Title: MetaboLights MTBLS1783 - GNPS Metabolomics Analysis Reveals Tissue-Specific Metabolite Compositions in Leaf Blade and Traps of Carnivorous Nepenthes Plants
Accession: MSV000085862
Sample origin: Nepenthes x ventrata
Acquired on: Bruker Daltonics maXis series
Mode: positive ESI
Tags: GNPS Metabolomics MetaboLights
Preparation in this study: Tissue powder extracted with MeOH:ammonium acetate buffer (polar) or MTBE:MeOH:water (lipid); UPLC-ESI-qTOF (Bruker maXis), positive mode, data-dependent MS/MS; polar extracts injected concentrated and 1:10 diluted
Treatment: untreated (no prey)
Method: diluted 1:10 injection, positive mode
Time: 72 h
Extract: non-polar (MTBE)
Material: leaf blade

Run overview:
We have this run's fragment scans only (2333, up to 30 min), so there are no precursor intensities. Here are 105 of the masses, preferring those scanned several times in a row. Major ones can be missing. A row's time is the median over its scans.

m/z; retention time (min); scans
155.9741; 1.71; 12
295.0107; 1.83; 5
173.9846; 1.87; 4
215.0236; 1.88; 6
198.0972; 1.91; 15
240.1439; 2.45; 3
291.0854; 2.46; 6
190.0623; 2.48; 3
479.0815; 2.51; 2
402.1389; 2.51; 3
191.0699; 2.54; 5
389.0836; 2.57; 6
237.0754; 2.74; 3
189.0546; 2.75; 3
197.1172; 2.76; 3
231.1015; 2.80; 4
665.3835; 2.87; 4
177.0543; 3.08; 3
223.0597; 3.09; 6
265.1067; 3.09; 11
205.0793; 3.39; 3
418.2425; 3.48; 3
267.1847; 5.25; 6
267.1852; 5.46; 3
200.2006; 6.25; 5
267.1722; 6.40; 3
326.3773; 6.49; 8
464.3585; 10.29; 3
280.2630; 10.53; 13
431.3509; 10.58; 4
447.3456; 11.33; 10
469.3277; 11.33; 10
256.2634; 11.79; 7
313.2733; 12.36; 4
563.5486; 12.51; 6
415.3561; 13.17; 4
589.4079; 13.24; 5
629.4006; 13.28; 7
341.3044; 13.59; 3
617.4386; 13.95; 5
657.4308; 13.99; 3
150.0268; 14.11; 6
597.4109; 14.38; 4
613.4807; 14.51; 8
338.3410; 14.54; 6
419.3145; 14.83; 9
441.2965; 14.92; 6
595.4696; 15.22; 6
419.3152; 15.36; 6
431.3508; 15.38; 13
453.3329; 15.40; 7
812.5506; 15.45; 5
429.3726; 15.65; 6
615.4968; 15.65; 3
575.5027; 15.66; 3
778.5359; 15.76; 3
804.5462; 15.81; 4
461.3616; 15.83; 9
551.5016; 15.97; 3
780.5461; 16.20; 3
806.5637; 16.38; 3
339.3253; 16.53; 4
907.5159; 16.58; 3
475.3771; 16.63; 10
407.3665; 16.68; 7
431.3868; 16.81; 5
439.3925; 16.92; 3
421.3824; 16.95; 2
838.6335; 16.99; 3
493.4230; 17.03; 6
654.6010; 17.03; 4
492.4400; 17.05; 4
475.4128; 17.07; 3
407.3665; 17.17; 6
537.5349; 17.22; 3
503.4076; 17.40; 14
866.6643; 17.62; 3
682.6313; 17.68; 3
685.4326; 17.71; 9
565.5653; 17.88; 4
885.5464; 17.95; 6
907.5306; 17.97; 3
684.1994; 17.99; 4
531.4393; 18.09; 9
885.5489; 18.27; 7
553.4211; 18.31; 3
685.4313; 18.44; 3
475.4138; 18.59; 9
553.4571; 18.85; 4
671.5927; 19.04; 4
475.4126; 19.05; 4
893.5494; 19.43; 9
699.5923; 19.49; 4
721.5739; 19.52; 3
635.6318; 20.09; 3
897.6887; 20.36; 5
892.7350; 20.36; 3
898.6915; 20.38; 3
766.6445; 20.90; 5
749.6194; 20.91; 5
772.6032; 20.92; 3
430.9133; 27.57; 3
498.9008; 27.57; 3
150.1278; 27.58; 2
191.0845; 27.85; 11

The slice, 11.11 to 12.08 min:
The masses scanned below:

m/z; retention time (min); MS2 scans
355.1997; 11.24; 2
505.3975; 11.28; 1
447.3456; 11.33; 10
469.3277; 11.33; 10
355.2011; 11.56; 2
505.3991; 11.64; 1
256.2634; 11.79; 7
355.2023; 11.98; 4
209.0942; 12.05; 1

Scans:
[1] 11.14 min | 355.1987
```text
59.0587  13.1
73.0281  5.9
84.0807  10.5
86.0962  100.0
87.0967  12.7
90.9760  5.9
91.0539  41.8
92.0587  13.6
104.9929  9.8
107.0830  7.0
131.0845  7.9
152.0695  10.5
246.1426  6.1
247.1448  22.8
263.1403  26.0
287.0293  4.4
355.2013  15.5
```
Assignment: Best ion formula, uncertain: C21H27N2O3+. This scan alone may not settle the call. Confidence 0.79.
Assigned peaks: 355.2013 C21H27N2O3+ (precursor); 263.1403 C14H19N2O3+ loss of C7H8; 247.1448 C14H19N2O2+ loss of C7H8O; 152.0695 C8H10NO2+; 131.0845 C10H11+; 91.0539 C7H7+; 86.0962 C5H12N+; 84.0807 C5H10N+; 73.0281 C3H5O2+

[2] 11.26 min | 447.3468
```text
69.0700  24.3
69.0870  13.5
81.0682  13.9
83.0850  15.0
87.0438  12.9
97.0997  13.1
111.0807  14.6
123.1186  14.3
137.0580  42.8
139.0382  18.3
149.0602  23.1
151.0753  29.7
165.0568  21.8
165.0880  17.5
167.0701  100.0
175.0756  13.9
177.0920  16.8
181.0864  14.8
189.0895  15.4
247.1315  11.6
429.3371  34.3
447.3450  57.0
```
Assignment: Ion formula C28H47O4+; adduct and structure open. Confidence 0.91.
Assigned peaks: 447.3450 C28H47O4+ (precursor); 429.3371 C28H45O3+ loss of H2O; 247.1315 C15H19O3+; 189.0895 C12H13O2+; 181.0864 C10H13O3+; 177.0920 C11H13O2+; 175.0756 C11H11O2+; 167.0701 C9H11O3+; 151.0753 C9H11O2+; 149.0602 C9H9O2+; 139.0382 C7H7O3+; 111.0807 C7H11O+; 87.0438 C4H7O2+; 83.0850 C6H11+; 69.0700 C5H9+

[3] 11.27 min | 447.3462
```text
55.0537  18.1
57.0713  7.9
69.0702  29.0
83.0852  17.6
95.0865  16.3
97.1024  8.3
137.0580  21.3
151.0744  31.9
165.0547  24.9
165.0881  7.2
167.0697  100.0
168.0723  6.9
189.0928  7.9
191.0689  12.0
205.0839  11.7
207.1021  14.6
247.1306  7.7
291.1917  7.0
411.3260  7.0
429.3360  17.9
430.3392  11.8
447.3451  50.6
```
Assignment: Ion formula C28H47O4+; adduct and structure open. Confidence 0.91.
Assigned peaks: 447.3451 C28H47O4+ (precursor); 429.3360 C28H45O3+ loss of H2O; 411.3260 C28H43O2+ loss of 2 H2O; 207.1021 C12H15O3+; 191.0689 C11H11O3+; 167.0697 C9H11O3+; 165.0547 C9H9O3+; 151.0744 C9H11O2+; 95.0865 C7H11+; 83.0852 C6H11+; 69.0702 C5H9+; 55.0537 C4H7+

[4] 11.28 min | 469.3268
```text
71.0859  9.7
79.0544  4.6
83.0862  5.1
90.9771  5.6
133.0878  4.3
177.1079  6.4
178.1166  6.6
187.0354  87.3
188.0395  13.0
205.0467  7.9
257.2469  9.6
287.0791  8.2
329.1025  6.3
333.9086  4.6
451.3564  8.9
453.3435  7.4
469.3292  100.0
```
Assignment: Best ion formula, uncertain: C28H46NaO4+. Another ion of the same compound would help confirm this. Confidence 0.89.
Assigned peaks: 469.3292 C28H46NaO4+ (precursor); 257.2469 C16H33O2+; 205.0467 C9H10NaO4+; 187.0354 C9H8NaO3+; 83.0862 C6H11+; 79.0544 C6H7+; 71.0859 C5H11+

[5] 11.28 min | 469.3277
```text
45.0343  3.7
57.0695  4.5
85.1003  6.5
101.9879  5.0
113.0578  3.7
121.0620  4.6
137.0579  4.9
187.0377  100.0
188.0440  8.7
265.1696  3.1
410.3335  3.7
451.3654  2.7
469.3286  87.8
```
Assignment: Best ion formula, uncertain: C28H46NaO4+. Another ion of the same compound would help confirm this.

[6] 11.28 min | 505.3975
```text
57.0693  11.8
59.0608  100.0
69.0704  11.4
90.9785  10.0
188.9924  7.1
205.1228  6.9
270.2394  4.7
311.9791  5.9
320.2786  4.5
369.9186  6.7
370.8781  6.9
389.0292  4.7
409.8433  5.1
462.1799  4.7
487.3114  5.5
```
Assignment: Fragments with one fitting formula: 69.0704 C5H9+, 59.0608 C2H7N2+, 57.0693 C4H9+. Tentative formulas, best first: C30H53N2O4+ 0.22. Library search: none.

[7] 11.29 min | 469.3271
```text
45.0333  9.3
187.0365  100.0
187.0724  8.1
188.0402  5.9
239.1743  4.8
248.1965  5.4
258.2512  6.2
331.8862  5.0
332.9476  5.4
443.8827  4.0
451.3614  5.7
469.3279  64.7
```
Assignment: Best ion formula, uncertain: C28H46NaO4+. Another ion of the same compound would help confirm this. Confidence 0.89.
Assigned peaks: 469.3279 C28H46NaO4+ (precursor); 187.0724 C10H12NaO2+; 187.0365 C9H8NaO3+; 45.0333 C2H5O+

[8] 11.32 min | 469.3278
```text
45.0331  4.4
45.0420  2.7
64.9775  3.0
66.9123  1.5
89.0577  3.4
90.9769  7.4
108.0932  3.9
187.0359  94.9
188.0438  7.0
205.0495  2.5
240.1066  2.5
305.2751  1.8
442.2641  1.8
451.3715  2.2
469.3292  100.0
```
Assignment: Best ion formula, uncertain: C28H46NaO4+. Another ion of the same compound would help confirm this. Confidence 0.89.
Assigned peaks: 469.3292 C28H46NaO4+ (precursor); 187.0359 C9H8NaO3+; 45.0331 C2H5O+

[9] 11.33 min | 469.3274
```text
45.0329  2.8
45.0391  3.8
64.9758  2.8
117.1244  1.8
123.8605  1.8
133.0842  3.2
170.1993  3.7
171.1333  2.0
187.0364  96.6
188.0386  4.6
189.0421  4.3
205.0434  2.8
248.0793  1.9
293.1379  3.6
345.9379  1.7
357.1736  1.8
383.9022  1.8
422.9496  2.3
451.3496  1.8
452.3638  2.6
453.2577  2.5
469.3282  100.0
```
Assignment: Best ion formula, uncertain: C28H46NaO4+. Another ion of the same compound would help confirm this. Confidence 0.89.
Assigned peaks: 469.3282 C28H46NaO4+ (precursor); 187.0364 C9H8NaO3+

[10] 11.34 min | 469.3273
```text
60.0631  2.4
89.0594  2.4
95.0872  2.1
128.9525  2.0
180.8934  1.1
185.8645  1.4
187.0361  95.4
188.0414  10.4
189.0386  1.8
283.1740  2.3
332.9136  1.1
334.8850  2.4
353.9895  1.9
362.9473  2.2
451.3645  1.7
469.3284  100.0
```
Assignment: Best ion formula, uncertain: C28H46NaO4+. Another ion of the same compound would help confirm this. Confidence 0.89.
Assigned peaks: 469.3284 C28H46NaO4+ (precursor); 187.0361 C9H8NaO3+

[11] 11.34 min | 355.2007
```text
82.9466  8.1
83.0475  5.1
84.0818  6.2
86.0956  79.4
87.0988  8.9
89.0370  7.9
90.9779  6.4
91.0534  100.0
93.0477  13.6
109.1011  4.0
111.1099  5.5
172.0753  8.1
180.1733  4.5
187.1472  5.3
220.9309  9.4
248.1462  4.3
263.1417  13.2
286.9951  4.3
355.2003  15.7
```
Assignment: Ion formula C21H27N2O3+; adduct and structure open. This scan alone may not settle the call. Confidence 0.91.
Assigned peaks: 355.2003 C21H27N2O3+ (precursor); 263.1417 C19H19O+ loss of C2H8N2O2; 187.1472 C14H19+ loss of C7H8N2O3; 180.1733 C12H22N+ loss of C9H5NO3; 172.0753 C11H10NO+ loss of C10H17NO2; 91.0534 C7H7+; 86.0956 C5H12N+; 84.0818 C5H10N+

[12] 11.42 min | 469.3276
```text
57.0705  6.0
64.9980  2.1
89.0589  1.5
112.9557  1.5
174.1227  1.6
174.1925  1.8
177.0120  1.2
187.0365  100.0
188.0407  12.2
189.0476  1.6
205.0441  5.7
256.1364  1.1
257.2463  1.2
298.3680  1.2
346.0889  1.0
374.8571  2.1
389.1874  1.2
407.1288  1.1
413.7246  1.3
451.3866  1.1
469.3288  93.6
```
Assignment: Best ion formula, uncertain: C28H46NaO4+. Another ion of the same compound would help confirm this. Confidence 0.80.
Assigned peaks: 469.3288 C28H46NaO4+ (precursor); 187.0365 C9H8NaO3+; 57.0705 C4H9+

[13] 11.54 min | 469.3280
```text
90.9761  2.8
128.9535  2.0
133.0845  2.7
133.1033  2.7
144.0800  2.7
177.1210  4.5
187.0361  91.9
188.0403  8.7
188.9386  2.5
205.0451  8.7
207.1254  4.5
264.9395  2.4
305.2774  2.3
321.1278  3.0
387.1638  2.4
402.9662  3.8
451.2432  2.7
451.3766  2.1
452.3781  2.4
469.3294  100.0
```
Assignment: Best ion formula, uncertain: C28H46NaO4+. Another ion of the same compound would help confirm this. Confidence 0.89.
Assigned peaks: 469.3294 C28H46NaO4+ (precursor); 187.0361 C9H8NaO3+

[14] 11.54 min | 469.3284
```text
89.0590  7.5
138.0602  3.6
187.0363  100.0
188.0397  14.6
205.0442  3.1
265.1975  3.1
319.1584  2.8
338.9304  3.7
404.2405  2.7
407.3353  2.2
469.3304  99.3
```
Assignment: Best ion formula, uncertain: C28H46NaO4+. Another ion of the same compound would help confirm this. Confidence 0.89.
Assigned peaks: 469.3304 C28H46NaO4+ (precursor); 187.0363 C9H8NaO3+

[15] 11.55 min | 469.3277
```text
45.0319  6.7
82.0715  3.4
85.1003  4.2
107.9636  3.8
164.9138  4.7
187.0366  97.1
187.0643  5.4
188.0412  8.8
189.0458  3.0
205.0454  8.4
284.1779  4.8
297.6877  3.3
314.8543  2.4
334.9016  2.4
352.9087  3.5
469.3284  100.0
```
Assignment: Best ion formula, uncertain: C28H46NaO4+. Another ion of the same compound would help confirm this. Confidence 0.89.
Assigned peaks: 469.3284 C28H46NaO4+ (precursor); 205.0454 C9H10NaO4+; 187.0366 C9H8NaO3+; 85.1003 C6H13+

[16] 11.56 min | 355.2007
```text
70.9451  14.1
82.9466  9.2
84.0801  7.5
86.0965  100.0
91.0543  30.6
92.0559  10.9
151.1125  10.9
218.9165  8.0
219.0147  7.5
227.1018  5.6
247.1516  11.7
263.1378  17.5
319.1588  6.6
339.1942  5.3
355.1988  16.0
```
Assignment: Ion formula C21H27N2O3+; adduct and structure open. This scan alone may not settle the call. Confidence 0.92.
Assigned peaks: 355.1988 C21H27N2O3+ (precursor); 263.1378 C14H19N2O3+ loss of C7H8; 151.1125 C10H15O+; 91.0543 C7H7+; 86.0965 C5H12N+; 84.0801 C5H10N+

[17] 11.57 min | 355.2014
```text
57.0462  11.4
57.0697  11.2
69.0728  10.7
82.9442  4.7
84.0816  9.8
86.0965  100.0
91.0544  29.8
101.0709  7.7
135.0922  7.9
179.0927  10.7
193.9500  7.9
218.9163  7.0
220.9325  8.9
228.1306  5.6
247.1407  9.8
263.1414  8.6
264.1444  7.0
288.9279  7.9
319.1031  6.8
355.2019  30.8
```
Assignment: Ion formula C21H27N2O3+; adduct and structure open. This scan alone may not settle the call. Confidence 0.91.
Assigned peaks: 355.2019 C21H27N2O3+ (precursor); 263.1414 C19H19O+ loss of C2H8N2O2; 179.0927 C10H13NO2+•; 135.0922 C8H11N2+; 101.0709 C4H9N2O+; 91.0544 C7H7+; 86.0965 C5H12N+; 84.0816 C5H10N+; 57.0697 C4H9+

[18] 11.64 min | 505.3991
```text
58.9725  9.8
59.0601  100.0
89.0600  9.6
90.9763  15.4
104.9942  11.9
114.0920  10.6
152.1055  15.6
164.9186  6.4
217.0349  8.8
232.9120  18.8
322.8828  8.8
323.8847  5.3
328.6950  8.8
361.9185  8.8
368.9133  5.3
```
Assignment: Fragments with one fitting formula: 114.0920 C6H12NO+, 89.0600 C4H9O2+, 59.0601 C2H7N2+. Formula: undetermined. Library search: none.

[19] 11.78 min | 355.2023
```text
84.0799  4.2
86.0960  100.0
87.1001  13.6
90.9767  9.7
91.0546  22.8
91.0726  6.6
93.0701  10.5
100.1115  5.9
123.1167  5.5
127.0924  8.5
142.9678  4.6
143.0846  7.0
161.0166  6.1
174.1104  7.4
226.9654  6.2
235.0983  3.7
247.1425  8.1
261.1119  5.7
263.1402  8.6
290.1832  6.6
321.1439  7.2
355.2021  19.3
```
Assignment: Best ion formula, uncertain: C21H27N2O3+. This scan alone may not settle the call. Confidence 0.84.
Assigned peaks: 355.2021 C21H27N2O3+ (precursor); 263.1402 C14H19N2O3+ loss of C7H8; 247.1425 C14H19N2O2+ loss of C7H8O; 143.0846 C11H11+; 123.1167 C9H15+; 100.1115 C6H14N+; 93.0701 C7H9+; 91.0546 C7H7+; 86.0960 C5H12N+; 84.0799 C5H10N+

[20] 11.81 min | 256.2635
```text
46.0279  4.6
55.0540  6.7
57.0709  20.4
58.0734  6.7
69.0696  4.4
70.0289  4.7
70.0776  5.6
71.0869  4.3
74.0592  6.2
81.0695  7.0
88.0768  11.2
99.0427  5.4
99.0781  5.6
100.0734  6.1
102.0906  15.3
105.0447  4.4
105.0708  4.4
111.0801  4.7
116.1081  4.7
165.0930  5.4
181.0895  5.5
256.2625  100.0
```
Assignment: C16H34NO+; most likely C16H33NO as [M+H]+. No structure assigned. Confidence 0.90.
Possible structures for C16H33NO [M+H]+ (probability): Palmitamide, CCCCCCCCCCCCCCCC(N)=O (0.11); not listed (0.89)
Assigned peaks: 256.2625 C16H34NO+ (precursor); 111.0801 C7H11O+; 102.0906 C5H12NO+ loss of C11H22; 88.0768 C4H10NO+ loss of C12H24; 81.0695 C6H9+; 74.0592 C3H8NO+ loss of C13H26; 69.0696 C5H9+ loss of C11H25NO; 57.0709 C4H9+ loss of C12H25NO; 55.0540 C4H7+; 46.0279 CH4NO+

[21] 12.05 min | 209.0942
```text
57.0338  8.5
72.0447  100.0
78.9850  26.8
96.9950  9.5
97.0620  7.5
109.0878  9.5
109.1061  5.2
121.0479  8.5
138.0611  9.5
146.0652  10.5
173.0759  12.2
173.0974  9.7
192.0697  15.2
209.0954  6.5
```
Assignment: Best ion formula, uncertain: C7H17N2O3S+. Confidence 0.69.
Assigned peaks: 209.0954 C7H17N2O3S+ (precursor); 192.0697 C7H14NO3S+ loss of NH3; 96.9950 CH5O3S+ loss of C6H12N2; 78.9850 CH3O2S+ loss of C6H14N2O; 72.0447 C3H6NO+ loss of C4H11NO2S; 57.0338 C3H5O+ loss of C4H12N2O2S

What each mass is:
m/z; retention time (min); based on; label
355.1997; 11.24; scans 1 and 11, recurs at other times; tentatively C21H27N2O3+ (perhaps background, or a peak's tail)
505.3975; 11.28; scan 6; not assigned
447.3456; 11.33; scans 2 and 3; C28H47O4+
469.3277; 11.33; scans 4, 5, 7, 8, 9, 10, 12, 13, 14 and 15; tentatively C28H46NaO4+
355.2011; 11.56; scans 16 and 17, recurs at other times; probably C21H27N2O3+ (perhaps background, or a peak's tail)
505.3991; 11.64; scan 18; not assigned
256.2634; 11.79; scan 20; probably C16H33NO [M+H]+
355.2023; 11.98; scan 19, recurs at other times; tentatively C21H27N2O3+ (perhaps background, or a peak's tail)
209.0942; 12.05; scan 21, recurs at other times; tentatively C7H17N2O3S+ (perhaps background, or a peak's tail)